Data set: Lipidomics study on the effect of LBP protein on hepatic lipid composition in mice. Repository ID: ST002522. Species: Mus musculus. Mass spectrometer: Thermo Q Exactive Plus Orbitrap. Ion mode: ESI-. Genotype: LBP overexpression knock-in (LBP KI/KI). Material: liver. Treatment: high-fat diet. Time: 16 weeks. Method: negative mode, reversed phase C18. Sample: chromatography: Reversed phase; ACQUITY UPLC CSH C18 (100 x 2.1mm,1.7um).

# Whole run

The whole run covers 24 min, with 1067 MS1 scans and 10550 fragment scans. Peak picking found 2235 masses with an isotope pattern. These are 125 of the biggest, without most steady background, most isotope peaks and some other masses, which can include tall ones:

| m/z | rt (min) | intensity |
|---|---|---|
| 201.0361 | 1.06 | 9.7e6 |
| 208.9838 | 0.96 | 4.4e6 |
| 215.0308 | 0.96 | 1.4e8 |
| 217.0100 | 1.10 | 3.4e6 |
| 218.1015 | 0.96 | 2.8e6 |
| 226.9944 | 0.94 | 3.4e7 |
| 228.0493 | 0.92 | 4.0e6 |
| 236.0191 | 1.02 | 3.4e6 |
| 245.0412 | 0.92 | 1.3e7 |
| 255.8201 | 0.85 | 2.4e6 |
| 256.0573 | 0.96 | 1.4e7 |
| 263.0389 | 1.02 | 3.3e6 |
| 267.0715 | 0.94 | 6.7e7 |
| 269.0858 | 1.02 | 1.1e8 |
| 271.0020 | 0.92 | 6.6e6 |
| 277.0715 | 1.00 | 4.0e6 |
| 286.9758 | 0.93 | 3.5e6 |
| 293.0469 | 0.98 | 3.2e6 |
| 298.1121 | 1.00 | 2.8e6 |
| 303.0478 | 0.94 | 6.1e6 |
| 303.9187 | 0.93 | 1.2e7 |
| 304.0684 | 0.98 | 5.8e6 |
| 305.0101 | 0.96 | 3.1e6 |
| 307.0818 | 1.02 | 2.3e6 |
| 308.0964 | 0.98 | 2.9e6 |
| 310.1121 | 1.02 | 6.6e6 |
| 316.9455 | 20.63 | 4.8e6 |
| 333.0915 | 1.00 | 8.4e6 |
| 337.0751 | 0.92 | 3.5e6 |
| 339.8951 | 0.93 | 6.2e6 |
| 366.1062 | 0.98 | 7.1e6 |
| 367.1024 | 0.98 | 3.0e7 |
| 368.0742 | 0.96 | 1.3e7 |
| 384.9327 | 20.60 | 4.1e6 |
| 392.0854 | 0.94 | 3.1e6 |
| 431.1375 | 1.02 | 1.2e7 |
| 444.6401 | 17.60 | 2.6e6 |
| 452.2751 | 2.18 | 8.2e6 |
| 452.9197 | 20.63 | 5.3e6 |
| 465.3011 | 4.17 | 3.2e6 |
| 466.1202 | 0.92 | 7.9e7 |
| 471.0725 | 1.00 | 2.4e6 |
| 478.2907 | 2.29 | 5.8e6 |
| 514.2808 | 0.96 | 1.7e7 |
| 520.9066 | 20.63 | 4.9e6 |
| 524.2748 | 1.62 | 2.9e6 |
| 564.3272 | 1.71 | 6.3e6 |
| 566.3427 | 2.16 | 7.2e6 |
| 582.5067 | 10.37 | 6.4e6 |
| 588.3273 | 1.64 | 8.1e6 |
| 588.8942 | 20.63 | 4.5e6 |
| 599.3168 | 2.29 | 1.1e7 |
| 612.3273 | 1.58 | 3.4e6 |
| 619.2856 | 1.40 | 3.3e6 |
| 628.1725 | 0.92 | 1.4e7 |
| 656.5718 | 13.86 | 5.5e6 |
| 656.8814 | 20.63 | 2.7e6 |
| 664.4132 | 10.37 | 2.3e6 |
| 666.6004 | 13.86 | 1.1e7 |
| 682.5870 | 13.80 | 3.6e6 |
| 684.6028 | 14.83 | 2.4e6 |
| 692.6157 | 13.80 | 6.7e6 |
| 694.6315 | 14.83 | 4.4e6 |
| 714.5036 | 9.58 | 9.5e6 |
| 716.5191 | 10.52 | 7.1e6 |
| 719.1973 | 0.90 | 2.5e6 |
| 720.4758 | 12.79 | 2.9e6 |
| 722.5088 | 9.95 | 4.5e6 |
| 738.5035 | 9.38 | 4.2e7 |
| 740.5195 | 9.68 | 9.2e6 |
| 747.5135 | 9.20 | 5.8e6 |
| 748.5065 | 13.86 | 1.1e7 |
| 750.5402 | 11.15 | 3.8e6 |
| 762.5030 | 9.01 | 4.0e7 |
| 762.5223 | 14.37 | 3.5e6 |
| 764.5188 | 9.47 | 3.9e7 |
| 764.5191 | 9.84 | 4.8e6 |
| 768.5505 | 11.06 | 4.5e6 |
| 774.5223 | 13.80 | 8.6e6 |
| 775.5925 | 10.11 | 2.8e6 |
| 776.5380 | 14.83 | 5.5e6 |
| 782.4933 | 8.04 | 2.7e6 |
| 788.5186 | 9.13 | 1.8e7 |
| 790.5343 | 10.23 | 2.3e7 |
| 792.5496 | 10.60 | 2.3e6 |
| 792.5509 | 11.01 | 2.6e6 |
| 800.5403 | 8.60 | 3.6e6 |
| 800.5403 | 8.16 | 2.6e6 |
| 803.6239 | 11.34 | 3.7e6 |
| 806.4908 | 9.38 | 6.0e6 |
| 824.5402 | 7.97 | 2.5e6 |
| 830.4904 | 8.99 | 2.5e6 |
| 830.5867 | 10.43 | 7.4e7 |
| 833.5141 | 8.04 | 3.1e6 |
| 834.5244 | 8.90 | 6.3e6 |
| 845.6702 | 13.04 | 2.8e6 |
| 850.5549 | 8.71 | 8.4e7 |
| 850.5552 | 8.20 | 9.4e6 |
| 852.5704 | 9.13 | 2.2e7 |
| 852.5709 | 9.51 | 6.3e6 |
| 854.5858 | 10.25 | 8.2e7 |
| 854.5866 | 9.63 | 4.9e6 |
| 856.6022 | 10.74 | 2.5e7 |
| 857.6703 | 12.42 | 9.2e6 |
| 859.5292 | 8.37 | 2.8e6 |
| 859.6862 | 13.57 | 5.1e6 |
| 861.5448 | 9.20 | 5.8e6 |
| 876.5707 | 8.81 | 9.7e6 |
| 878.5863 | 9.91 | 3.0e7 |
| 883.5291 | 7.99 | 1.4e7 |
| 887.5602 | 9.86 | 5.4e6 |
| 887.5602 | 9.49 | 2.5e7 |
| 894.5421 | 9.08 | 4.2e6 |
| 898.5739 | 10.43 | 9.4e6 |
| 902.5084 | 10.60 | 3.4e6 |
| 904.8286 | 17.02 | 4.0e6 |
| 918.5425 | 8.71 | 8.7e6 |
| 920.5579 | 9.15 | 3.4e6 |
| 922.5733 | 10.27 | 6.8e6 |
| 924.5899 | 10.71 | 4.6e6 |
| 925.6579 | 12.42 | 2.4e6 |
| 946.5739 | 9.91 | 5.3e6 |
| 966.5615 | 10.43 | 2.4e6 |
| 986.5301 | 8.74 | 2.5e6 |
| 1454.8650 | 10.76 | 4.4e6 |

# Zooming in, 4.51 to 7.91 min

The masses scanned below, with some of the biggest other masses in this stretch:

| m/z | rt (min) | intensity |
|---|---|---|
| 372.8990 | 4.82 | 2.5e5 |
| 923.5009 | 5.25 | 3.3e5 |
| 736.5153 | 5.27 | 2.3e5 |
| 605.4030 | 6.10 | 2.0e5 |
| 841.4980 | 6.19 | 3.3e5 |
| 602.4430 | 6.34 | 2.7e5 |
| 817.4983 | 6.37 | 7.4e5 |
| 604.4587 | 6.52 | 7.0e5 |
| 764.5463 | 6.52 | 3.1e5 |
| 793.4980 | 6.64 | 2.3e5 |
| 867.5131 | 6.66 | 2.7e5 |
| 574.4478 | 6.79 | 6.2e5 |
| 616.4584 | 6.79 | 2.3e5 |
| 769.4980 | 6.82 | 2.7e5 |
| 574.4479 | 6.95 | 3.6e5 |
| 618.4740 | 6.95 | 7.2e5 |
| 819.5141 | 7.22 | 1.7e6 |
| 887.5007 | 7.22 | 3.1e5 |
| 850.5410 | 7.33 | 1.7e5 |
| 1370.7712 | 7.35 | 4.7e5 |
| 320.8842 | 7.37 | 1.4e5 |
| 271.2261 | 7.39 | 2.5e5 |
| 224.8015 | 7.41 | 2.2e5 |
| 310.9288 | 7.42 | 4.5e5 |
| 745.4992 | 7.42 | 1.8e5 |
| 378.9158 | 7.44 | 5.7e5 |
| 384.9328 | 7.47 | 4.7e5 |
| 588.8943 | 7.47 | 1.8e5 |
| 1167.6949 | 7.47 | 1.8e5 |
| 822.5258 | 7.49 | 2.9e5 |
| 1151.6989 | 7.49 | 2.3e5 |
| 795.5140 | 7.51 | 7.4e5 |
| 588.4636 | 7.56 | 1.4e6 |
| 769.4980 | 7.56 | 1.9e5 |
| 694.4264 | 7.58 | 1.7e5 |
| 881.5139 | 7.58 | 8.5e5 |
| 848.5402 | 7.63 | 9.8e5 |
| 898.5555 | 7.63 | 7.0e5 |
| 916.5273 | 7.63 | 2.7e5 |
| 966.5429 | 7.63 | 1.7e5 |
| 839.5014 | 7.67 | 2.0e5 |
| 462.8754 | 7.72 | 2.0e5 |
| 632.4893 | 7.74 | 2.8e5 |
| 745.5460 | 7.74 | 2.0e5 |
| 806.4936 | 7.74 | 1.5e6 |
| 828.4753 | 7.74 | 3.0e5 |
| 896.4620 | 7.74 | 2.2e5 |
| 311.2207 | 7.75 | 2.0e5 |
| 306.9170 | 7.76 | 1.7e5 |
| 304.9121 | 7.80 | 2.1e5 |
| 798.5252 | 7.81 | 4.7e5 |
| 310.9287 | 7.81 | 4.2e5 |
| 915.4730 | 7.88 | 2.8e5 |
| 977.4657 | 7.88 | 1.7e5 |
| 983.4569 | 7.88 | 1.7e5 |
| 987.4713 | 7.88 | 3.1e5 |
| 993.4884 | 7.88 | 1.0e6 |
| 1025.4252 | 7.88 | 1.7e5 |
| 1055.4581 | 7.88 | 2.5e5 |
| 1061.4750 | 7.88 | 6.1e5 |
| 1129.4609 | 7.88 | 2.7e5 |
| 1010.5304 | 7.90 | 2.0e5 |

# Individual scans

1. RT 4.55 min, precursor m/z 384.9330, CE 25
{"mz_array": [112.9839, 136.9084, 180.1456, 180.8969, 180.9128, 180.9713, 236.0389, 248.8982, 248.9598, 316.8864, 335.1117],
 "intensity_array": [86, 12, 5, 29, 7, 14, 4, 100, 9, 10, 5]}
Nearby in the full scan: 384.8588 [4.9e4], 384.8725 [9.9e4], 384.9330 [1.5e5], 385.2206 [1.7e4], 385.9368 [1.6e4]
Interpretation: Reads as inorganic or metal-containing ion. The spectrum may be mixed.

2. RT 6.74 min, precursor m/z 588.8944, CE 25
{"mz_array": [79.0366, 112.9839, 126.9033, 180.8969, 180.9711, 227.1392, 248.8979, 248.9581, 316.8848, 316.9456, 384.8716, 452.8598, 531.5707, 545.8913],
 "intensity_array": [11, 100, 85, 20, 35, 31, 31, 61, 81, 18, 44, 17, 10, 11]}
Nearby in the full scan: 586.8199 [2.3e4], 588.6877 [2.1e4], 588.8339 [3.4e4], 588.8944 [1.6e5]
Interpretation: Reads as inorganic or metal-containing ion.

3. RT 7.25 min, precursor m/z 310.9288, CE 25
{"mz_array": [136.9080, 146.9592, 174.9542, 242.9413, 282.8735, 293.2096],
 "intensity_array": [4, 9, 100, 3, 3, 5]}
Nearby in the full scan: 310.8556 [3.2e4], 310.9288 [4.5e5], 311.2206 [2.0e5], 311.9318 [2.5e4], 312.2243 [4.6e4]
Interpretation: Reads as inorganic or metal-containing ion.

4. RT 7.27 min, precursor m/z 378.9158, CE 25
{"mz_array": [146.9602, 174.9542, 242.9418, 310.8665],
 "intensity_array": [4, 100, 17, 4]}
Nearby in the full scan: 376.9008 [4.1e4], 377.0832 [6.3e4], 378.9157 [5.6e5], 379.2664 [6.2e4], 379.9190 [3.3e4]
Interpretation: Reads as inorganic or metal-containing ion.

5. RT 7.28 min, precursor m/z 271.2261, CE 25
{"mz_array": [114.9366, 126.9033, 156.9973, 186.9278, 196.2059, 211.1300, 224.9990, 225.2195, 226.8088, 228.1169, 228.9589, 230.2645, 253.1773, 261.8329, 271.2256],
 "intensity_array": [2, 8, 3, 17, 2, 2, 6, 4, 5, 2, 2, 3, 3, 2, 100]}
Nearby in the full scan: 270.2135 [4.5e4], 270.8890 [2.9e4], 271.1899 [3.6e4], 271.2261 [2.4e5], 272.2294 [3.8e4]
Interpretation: Tentative composition C16H31O3-.

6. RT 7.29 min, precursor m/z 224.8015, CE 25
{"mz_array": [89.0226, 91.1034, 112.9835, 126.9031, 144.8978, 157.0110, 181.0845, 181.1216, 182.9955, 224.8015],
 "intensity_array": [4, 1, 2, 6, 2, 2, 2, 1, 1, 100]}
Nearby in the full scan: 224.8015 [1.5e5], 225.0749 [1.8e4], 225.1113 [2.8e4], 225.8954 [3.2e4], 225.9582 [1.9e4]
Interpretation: Reads as inorganic or metal-containing ion. This scan alone may not settle the call.

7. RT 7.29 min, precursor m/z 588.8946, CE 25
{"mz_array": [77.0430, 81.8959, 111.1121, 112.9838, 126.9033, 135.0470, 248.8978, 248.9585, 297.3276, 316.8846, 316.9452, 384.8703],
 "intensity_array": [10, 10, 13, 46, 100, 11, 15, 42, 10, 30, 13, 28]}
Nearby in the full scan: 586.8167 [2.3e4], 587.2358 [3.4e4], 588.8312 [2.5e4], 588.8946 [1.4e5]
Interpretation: Reads as inorganic or metal-containing ion.

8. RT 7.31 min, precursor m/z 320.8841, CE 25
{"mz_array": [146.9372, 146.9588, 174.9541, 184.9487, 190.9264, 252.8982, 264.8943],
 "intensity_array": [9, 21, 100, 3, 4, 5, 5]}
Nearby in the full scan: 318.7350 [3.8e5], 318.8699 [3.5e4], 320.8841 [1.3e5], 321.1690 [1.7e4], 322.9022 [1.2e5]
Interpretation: Reads as inorganic or metal-containing ion.

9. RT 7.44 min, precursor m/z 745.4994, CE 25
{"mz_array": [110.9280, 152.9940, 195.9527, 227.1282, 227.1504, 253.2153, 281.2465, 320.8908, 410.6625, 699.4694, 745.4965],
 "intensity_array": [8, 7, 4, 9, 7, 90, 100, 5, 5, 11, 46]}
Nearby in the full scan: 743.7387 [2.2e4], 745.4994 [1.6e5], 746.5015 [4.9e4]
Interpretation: Lipid: PG 16:1_18:1 (C40H75O10P, [M-H]-).
Peak formulas, by exact mass: 745.4965 precursor; 281.2465 C18H33O2-; 253.2153 C16H29O2-; 152.9940 C3H6O5P-

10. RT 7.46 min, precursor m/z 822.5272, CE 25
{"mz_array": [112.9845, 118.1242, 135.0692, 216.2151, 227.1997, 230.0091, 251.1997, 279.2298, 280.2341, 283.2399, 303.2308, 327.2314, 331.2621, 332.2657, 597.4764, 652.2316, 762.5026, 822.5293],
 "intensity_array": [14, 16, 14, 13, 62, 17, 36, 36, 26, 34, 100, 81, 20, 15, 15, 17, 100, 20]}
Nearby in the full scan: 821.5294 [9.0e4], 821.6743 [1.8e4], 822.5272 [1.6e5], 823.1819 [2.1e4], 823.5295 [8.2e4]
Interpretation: Lipid: PC 36:6 (C44H76NO8P, [M+HCOO]-). Only the total of carbons and double bonds is known.
Peak formulas, by exact mass: 822.5293 precursor; 762.5026 C43H73NO8P- (C2H4O2 lost); 331.2621 C22H35O2-; 327.2314 C22H31O2-; 303.2308 C20H31O2-; 283.2399 C21H31-; 279.2298 C18H31O2-; 251.1997 C16H27O2-; 227.1997 C14H27O2-

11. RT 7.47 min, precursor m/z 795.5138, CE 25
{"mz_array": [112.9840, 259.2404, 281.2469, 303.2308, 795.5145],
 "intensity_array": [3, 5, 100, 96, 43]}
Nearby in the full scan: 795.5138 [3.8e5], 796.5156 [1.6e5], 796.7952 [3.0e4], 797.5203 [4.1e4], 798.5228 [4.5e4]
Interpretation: Level 3: PG 18:1_20:4 | C44H77O10P | [M-H]-.
Peak formulas, by exact mass: 795.5145 precursor; 303.2308 C20H31O2-; 281.2469 C18H33O2-; 259.2404 C19H31-

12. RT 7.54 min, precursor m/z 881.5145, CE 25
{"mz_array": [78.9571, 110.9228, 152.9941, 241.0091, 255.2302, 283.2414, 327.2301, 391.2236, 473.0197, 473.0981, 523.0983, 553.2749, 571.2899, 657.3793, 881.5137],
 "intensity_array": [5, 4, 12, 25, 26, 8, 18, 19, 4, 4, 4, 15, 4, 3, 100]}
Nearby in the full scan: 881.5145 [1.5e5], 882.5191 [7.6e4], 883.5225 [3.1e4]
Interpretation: Lipid: PI 16:0_22:6 (C47H79O13P, [M-H]-). Chain lengths come from the fragments; sn-positions and double-bond positions are open.
Peak formulas, by exact mass: 881.5137 precursor; 553.2749 C25H46O11P-; 327.2301 C22H31O2-; 283.2414 C21H31-; 255.2302 C16H31O2-; 241.0091 C6H10O8P-; 152.9941 C3H6O5P-

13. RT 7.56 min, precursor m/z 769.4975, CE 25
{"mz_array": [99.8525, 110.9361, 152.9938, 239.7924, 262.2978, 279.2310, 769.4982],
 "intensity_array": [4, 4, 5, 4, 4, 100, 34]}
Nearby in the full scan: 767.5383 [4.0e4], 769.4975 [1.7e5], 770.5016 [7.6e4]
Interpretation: The fragments point to phosphatidylglycerol (or its isomer BMP): PG 18:2_18:2, C42H75O10P, [M-H]-.
Peak formulas, by exact mass: 769.4982 precursor; 279.2310 C18H31O2-; 152.9938 C3H6O5P-

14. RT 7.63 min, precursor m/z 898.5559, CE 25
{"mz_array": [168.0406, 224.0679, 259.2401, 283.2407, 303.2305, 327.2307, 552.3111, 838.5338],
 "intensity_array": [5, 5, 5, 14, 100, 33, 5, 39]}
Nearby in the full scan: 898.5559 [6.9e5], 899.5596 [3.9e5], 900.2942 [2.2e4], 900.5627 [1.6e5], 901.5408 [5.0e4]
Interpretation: PC 20:4_22:6, C50H80NO8P, [M+HCOO]-; phosphatidylcholine by its class-specific fragments.
Peak formulas, by exact mass: 838.5338 C49H77NO8P- (C2H4O2 lost); 327.2307 C22H31O2-; 303.2305 C20H31O2-; 283.2407 C21H31-; 224.0679 C7H15NO5P-

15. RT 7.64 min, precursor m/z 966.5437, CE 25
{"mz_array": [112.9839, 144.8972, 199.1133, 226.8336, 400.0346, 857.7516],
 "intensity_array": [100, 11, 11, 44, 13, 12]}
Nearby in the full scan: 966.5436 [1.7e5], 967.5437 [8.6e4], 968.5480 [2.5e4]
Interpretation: Elutes with scan 14, and the two masses fit one molecule, C50H80NO8P, as [M+HCOO]- there and [M+HCOO+HCOONa]- here. The ion is then C52H82NNaO12P-.
Peak formulas, by exact mass: 112.9839 C2H2NaO4-

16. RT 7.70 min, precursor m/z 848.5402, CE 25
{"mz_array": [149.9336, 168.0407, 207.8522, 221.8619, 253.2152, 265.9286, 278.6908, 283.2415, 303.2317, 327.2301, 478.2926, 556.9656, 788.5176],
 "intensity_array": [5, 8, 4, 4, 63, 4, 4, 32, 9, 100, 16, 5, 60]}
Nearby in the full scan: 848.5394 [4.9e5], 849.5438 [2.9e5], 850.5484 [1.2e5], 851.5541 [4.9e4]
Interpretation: The fragments point to phosphatidylcholine: PC 16:1_22:6, C46H78NO8P, [M+HCOO]-.
Peak formulas, by exact mass: 788.5176 C45H75NO8P- (C2H4O2 lost); 478.2926 C30H40NO4-; 327.2301 C22H31O2-; 283.2415 C21H31-; 253.2152 C16H29O2-

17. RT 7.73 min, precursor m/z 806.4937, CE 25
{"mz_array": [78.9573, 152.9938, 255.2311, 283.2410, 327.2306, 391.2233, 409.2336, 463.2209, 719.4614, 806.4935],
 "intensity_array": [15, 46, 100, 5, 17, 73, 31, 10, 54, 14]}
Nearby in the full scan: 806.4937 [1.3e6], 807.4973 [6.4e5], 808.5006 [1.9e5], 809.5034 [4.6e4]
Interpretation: The fragments point to phosphatidylserine: PS 16:0_22:6, C44H74NO10P, [M-H]-.
Peak formulas, by exact mass: 806.4935 precursor; 719.4614 C41H68O8P- (C3H5NO2 lost); 463.2209 C25H36O6P-; 409.2336 C19H38O7P-; 391.2233 C19H36O6P-; 327.2306 C22H31O2-; 283.2410 C21H31-; 255.2311 C16H31O2-; 152.9938 C3H6O5P-

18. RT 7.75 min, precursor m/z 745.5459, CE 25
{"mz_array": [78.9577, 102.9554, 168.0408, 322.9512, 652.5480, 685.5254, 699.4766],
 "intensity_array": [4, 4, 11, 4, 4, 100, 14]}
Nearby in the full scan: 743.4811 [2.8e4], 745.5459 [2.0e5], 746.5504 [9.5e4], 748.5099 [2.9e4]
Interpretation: SM 34:2;O2, C39H77N2O6P, [M+HCOO]-; sphingomyelin by its class-specific fragments.
Peak formulas, by exact mass: 699.4766 C38H70NO8P-•; 685.5254 C38H74N2O6P- (C2H4O2 lost); 168.0408 C8H8O4-•; 78.9577 O3P-

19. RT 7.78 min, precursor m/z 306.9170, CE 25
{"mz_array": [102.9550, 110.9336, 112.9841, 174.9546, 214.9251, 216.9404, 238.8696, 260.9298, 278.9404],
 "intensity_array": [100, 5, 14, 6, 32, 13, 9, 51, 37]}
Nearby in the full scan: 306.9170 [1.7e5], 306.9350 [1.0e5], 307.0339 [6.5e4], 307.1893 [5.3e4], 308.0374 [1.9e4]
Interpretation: Reads as inorganic or metal-containing ion. The spectrum may be mixed.

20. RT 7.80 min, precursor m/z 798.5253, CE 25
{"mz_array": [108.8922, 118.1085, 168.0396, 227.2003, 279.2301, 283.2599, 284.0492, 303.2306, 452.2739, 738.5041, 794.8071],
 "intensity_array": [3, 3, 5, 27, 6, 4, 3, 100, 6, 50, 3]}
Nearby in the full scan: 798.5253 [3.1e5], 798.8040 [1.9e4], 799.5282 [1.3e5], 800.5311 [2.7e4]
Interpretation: Level 3: PC 14:0_20:4 | C42H76NO8P | [M+HCOO]-. Chain lengths come from the fragments; sn-positions and double-bond positions are open.
Peak formulas, by exact mass: 738.5041 C41H73NO8P- (C2H4O2 lost); 452.2739 C21H43NO7P-; 303.2306 C20H31O2-; 279.2301 C18H31O2-; 227.2003 C14H27O2-

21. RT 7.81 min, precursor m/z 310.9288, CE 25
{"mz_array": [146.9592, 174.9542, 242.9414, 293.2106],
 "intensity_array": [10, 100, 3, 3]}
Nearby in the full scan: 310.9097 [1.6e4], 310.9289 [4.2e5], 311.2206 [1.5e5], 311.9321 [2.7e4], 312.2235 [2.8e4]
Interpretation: Reads as inorganic or metal-containing ion.

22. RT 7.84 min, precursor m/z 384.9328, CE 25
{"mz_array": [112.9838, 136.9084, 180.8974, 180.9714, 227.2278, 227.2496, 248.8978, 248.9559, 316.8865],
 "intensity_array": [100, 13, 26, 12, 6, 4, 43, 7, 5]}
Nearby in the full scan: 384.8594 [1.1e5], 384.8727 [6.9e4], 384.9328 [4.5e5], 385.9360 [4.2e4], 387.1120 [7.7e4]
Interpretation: Reads as inorganic or metal-containing ion.

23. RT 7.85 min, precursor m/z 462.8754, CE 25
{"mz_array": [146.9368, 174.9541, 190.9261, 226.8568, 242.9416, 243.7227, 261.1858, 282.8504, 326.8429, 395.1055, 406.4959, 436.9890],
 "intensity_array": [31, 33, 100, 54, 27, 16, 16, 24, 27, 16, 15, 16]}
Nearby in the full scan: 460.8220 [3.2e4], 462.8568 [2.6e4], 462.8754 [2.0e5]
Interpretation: Reads as inorganic or metal-containing ion.

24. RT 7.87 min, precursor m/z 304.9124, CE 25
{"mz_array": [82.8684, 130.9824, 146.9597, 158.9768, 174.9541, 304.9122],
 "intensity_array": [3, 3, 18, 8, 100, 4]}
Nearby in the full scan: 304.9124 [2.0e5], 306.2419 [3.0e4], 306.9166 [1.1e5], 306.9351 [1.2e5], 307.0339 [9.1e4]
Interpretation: Reads as inorganic or metal-containing ion. This scan alone may not settle the call.

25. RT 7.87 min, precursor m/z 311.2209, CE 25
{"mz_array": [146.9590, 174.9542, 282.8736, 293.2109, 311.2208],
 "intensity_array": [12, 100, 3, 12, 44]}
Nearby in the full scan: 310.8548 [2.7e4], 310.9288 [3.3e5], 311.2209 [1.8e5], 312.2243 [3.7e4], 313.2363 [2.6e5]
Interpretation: Tentative composition C18H31O4-. Some main peaks are unassigned, so the spectrum may be mixed. The spectrum may be mixed.

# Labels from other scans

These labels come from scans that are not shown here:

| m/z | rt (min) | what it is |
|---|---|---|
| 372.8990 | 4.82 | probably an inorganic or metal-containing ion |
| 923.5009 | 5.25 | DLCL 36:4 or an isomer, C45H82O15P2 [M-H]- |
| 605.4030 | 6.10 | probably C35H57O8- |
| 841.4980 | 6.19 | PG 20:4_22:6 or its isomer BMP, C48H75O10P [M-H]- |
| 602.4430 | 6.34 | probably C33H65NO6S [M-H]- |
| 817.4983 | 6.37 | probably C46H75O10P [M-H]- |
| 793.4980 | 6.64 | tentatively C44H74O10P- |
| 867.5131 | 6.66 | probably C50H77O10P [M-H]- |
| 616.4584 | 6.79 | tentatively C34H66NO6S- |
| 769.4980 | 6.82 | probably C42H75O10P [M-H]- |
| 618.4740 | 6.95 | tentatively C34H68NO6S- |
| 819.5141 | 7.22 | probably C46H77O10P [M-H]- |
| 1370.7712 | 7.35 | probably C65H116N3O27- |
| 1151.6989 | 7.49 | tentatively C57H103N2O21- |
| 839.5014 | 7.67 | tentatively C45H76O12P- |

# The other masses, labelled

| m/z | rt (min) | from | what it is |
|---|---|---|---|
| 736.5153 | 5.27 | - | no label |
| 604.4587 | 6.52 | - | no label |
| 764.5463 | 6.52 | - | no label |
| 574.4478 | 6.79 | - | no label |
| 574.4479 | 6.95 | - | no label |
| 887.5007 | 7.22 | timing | probably [M-H+HCOONa]- of the molecule that gives 819.5141 (C46H77O10P) |
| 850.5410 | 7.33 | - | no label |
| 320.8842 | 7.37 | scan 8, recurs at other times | probably an inorganic or metal-containing ion (perhaps background, or a peak's tail) |
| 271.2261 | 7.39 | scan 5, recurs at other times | tentatively C16H31O3- (perhaps background, or a peak's tail) |
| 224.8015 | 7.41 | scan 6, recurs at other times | probably an inorganic or metal-containing ion (perhaps background, or a peak's tail) |
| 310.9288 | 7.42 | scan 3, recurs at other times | probably an inorganic or metal-containing ion (perhaps background, or a peak's tail) |
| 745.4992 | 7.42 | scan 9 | PG 16:1_18:1 or its isomer BMP, C40H75O10P [M-H]- |
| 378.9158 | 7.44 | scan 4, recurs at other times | probably an inorganic or metal-containing ion (perhaps background, or a peak's tail) |
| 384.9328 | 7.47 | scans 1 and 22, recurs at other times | probably an inorganic or metal-containing ion (perhaps background, or a peak's tail) |
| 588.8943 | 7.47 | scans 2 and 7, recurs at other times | probably an inorganic or metal-containing ion (perhaps background, or a peak's tail) |
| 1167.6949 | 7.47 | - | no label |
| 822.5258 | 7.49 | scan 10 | PC 36:6, C44H76NO8P [M+HCOO]- |
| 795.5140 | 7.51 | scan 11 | PG 18:1_20:4 or its isomer BMP, C44H77O10P [M-H]- |
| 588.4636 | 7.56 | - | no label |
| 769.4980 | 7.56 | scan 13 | PG 18:2_18:2 or its isomer BMP, C42H75O10P [M-H]- |
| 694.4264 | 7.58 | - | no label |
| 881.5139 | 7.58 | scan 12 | PI 16:0_22:6, C47H79O13P [M-H]- |
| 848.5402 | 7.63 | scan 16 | PC 16:1_22:6, C46H78NO8P [M+HCOO]- |
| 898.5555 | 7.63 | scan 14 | PC 20:4_22:6, C50H80NO8P [M+HCOO]- |
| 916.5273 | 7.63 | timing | probably [M+HCOO+HCOONa]- of the molecule that gives 848.5402 (PC 16:1_22:6) |
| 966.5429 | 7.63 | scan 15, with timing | probably [M+HCOO+HCOONa]- of the molecule that gives 898.5555 (PC 20:4_22:6) |
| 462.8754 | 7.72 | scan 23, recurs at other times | probably an inorganic or metal-containing ion (perhaps background, or a peak's tail) |
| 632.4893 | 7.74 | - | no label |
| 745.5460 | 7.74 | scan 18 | SM 34:2;O2, C39H77N2O6P [M+HCOO]- |
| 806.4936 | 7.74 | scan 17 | PS 16:0_22:6, C44H74NO10P [M-H]- |
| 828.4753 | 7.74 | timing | probably [M+Na-2H]- of the molecule that gives 806.4936 (PS 16:0_22:6) |
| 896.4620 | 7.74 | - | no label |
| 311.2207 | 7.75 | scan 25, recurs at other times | tentatively C18H31O4- (the spectrum may be mixed) (perhaps background, or a peak's tail) |
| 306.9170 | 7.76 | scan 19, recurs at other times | probably an inorganic or metal-containing ion (perhaps background, or a peak's tail) |
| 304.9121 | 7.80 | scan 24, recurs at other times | probably an inorganic or metal-containing ion (perhaps background, or a peak's tail) |
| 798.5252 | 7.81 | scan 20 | PC 14:0_20:4, C42H76NO8P [M+HCOO]- |
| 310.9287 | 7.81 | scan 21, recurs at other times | probably an inorganic or metal-containing ion (perhaps background, or a peak's tail) |
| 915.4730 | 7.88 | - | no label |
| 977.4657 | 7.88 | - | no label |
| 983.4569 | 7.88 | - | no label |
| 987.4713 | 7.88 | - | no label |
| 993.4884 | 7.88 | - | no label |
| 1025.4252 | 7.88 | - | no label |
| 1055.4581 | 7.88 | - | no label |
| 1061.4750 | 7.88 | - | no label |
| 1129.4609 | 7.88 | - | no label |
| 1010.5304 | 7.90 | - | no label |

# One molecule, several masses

- At 7.22 min, 2 masses probably come from one molecule, C46H77O10P: 819.5141 [M-H]- and 887.5007 [M-H+HCOONa]-.
- At 7.63 min, 2 masses probably come from one molecule, PC 16:1_22:6 (C46H78NO8P): 848.5402 [M+HCOO]- and 916.5273 [M+HCOO+HCOONa]-.
- At 7.63 min, 2 masses probably come from one molecule, PC 20:4_22:6 (C50H80NO8P): 898.5555 [M+HCOO]- and 966.5429 [M+HCOO+HCOONa]-.
- At 7.74 min, 2 masses probably come from one molecule, PS 16:0_22:6 (C44H74NO10P): 806.4936 [M-H]- and 828.4753 [M+Na-2H]-.